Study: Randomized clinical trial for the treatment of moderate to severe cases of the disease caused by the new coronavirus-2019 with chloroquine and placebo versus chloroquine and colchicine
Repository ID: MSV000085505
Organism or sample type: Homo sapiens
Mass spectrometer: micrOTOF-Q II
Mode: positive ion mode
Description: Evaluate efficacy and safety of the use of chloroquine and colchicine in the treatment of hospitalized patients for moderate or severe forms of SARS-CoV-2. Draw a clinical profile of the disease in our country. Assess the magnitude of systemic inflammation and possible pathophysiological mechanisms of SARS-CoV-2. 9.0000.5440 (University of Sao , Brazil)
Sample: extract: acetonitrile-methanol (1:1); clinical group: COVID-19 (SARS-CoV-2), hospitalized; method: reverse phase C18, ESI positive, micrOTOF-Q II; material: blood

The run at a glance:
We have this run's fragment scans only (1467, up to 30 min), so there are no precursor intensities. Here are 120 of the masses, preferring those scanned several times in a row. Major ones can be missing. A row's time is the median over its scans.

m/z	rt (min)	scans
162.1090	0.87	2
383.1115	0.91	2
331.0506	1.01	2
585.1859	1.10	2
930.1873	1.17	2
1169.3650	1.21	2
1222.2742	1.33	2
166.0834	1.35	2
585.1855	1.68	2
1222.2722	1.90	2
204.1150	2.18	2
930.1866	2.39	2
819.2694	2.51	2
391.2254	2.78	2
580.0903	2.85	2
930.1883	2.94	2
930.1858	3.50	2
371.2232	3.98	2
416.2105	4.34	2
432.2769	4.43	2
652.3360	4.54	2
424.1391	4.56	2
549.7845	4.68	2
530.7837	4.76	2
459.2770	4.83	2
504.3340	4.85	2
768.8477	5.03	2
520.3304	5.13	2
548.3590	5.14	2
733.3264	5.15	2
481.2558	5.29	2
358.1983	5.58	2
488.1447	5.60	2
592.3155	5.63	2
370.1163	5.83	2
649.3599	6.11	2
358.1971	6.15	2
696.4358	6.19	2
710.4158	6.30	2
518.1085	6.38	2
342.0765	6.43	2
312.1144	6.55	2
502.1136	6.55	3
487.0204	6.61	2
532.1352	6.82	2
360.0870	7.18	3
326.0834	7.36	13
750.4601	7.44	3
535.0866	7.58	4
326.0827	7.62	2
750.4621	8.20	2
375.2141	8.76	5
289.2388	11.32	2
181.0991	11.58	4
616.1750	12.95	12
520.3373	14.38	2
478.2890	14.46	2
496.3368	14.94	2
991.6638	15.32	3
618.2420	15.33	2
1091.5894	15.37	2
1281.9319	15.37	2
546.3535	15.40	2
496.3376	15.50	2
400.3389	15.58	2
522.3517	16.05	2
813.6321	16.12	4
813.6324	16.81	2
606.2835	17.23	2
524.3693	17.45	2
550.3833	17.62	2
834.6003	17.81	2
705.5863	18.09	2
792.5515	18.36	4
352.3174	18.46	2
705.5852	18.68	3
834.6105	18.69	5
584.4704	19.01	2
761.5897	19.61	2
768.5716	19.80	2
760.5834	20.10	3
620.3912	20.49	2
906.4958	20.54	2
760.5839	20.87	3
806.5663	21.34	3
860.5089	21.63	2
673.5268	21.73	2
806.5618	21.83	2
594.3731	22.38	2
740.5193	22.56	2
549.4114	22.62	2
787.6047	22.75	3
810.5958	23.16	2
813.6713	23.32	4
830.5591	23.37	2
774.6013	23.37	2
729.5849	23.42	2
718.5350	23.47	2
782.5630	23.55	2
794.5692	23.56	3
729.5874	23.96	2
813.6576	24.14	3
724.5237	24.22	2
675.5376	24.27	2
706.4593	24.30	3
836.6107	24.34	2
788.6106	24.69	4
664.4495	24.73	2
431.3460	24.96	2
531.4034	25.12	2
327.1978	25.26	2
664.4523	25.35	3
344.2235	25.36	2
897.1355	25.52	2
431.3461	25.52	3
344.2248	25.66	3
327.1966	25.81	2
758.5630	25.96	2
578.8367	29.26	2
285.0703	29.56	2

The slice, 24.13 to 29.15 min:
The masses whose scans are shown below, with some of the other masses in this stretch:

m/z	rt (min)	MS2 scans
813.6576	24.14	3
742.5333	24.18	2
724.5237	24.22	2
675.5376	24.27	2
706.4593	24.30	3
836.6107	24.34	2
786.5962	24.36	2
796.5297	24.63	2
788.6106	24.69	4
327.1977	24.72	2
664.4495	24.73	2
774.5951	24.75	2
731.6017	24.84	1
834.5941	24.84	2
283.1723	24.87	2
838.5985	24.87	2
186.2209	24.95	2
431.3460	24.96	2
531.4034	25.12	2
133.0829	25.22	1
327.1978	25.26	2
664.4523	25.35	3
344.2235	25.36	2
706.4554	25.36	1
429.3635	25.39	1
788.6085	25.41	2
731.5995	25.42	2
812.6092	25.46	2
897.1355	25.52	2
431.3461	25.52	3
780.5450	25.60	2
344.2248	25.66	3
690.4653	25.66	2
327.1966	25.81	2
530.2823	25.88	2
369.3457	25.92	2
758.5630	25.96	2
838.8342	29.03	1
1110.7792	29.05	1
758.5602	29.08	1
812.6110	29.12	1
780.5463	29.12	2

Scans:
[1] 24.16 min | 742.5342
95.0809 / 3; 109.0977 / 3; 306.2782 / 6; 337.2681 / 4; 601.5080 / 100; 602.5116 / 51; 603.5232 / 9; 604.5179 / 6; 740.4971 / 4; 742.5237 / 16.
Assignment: C41H77NO8P+; most likely C41H76NO8P as [M+H]+. No structure assigned. Confidence 0.94. Likely class: Glycerophospholipids.
Fragment ions: 306.2782 = C20H36NO+; 602.5116 = C38H68NO4+ (C3H9O4P lost)

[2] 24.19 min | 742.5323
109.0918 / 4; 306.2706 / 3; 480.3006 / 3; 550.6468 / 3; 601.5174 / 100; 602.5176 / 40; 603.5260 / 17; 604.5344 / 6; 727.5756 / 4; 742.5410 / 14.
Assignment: phosphatidylethanolamine; PE 36:3; C41H76NO8P; [M+H]+.
Fragment ions: 601.5174 = C39H69O4+ (C2H8NO4P lost); 742.5410 = precursor

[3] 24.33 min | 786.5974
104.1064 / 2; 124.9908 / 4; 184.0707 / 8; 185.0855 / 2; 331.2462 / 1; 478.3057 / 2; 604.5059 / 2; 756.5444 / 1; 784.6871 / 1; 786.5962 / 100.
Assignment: Fragments are those of a phosphatidylcholine. Mass fits PC 36:2, C44H84NO8P, as [M+H]+.
Fragment ions: 104.1064 = C5H14NO+; 331.2462 = C18H35O5+; 756.5444 = C42H79NO8P+ (C2H6 lost); 786.5962 = precursor

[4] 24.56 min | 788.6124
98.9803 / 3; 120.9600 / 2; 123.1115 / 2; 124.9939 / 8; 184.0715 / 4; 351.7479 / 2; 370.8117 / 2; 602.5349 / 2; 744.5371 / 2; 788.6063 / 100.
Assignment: [M+H]+ of PC 36:1, C44H86NO8P (rule-based lipid annotation).
Fragment ions: 184.0715 = C5H15NO4P+; 788.6063 = precursor

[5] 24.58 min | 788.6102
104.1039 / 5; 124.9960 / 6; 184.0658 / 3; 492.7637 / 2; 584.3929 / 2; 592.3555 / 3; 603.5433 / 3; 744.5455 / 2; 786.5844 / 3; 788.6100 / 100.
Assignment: Tentative composition C44H87NO8P+. A better scan would help confirm this.

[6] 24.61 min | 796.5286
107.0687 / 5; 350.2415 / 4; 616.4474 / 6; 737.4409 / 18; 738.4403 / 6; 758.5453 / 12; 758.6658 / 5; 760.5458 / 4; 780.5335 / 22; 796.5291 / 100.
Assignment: Small ions: 107.0687 C4H11O3+.

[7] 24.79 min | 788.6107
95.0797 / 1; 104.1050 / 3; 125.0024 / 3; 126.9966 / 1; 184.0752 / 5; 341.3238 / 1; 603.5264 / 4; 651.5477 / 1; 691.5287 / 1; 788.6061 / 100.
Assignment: Lipid: PC 36:1 (C44H86NO8P, [M+H]+).
Fragment ions: 104.1050 = C5H14NO+; 184.0752 = C12H10NO+; 603.5264 = C39H71O4+; 691.5287 = C38H76O8P+ (C6H11N lost); 788.6061 = precursor

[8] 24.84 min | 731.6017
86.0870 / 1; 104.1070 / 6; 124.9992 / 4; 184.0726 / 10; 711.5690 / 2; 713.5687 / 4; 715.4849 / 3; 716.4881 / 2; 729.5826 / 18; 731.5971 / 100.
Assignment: [M+H]+ of SM 36:1;O2, C41H83N2O6P (rule-based lipid annotation).
Fragment ions: 104.1070 = C5H14NO+; 184.0726 = C5H15NO4P+; 731.5971 = precursor

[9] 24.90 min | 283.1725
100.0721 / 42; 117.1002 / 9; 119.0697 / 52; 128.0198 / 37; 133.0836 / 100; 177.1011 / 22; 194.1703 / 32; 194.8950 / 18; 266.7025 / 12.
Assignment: Small ions: 119.0697 C5H11O3+, 117.1002 C5H13N2O+.

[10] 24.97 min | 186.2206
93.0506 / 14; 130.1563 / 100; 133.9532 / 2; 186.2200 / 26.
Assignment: Tentative composition C12H28N+. Much of the strong signal is not assigned to this ion.

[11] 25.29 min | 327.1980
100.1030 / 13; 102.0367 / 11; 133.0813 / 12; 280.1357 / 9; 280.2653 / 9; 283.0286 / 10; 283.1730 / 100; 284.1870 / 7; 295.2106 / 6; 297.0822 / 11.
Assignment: C14H30O8, seen as [M+H]+; assigned to heptaethylene glycol, OCCOCCOCCOCCOCCOCCOCCO. Confidence 0.97.
Fragment ions: 283.1730 = C12H27O7+ (C2H4O lost)
Possible structures for C14H30O8 [M+H]+ (probability): heptaethylene glycol, OCCOCCOCCOCCOCCOCCOCCO, p=0.97; none of these, p=0.03

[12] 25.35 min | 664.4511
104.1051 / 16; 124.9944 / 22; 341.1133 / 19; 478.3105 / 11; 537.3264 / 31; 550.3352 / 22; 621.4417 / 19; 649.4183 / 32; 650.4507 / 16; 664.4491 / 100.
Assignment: Losses from the precursor: HNCO to 621.4417. Small ions: 104.1051 C5H14NO+. Commonly read as 104.1051 (choline), though other structures fit.

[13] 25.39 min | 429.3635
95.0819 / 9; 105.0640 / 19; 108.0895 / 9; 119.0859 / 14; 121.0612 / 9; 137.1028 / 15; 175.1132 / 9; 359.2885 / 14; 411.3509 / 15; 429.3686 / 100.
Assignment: Losses from the precursor: H2O to 411.3509. Small ions: 119.0859 C9H11+, 105.0640 C3H9N2O2+.

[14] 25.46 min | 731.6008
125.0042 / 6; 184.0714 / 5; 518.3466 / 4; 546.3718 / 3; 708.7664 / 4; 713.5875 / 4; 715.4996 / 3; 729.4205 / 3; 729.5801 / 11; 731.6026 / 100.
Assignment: Lipid: SM 36:1;O2 (C41H83N2O6P, [M+H]+).
Fragment ions: 184.0714 = C5H15NO4P+; 713.5875 = C41H82N2O5P+ (H2O lost); 731.6026 = precursor

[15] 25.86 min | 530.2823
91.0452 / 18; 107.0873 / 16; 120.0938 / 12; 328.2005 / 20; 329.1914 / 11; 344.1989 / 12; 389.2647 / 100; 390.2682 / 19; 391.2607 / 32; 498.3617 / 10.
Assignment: Tentative composition C26H45NO8P+. A better scan would help confirm this. Confidence 0.73.
Fragment ions: 328.2005 = C17H31NO3P+; 344.1989 = C17H31NO4P+ (C9H14O4 lost); 389.2647 = C24H37O4+ (C2H8NO4P lost); 391.2607 = C20H40O5P+ (C6H5NO3 lost)

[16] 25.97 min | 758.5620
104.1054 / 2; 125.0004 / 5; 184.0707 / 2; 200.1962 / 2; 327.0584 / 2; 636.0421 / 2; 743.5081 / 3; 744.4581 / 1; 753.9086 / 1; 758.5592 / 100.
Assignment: Small ions: 104.1054 C5H14NO+. Commonly read as 104.1054 (choline), though other structures fit.

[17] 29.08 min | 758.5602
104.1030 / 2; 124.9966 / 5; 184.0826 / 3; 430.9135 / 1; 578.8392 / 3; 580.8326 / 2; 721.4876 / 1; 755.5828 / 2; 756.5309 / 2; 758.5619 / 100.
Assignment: Tentative composition C42H81NO8P+. A better scan would help confirm this.

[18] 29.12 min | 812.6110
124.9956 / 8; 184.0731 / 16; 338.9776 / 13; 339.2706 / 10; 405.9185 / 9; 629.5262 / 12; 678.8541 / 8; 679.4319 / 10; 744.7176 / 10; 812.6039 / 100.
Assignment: Fragments are those of a phosphatidylcholine. Mass fits PC 38:3, C46H86NO8P, as [M+H]+. Sum composition; the individual chains are not resolved.
Fragment ions: 184.0731 = C5H15NO4P+; 339.2706 = C24H35O+; 812.6039 = precursor

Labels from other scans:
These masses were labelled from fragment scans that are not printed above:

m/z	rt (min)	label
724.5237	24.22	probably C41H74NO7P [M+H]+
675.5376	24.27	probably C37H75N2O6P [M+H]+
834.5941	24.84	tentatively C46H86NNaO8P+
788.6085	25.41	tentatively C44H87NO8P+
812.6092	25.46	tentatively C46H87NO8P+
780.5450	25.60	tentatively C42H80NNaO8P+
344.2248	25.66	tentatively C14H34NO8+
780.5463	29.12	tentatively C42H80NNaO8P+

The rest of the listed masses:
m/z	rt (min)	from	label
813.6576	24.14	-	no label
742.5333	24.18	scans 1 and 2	PE 36:3, C41H76NO8P [M+H]+
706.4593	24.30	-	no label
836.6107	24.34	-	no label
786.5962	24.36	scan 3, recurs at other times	PC 36:2, C44H84NO8P [M+H]+ (perhaps background, or a peak's tail)
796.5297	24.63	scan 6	no label
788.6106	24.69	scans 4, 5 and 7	PC 36:1, C44H86NO8P [M+H]+
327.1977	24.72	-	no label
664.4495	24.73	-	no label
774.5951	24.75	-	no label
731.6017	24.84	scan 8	SM 36:1;O2, C41H83N2O6P [M+H]+
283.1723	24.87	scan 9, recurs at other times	no label (perhaps background, or a peak's tail)
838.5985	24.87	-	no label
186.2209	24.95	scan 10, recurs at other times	tentatively C12H28N+ (the spectrum may be mixed) (perhaps background, or a peak's tail)
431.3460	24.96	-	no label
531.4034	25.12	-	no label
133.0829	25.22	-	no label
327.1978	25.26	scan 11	heptaethylene glycol, C14H30O8 [M+H]+, usually a lab contaminant
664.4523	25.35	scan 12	no label
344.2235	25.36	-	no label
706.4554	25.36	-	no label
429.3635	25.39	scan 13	no label
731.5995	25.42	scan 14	SM 36:1;O2, C41H83N2O6P [M+H]+
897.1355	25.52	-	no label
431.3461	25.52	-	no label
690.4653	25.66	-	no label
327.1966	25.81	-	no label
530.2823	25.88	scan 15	tentatively C26H45NO8P+
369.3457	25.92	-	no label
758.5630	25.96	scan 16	no label
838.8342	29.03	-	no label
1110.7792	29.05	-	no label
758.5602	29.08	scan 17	tentatively C42H81NO8P+
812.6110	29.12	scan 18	PC 38:3, C46H86NO8P [M+H]+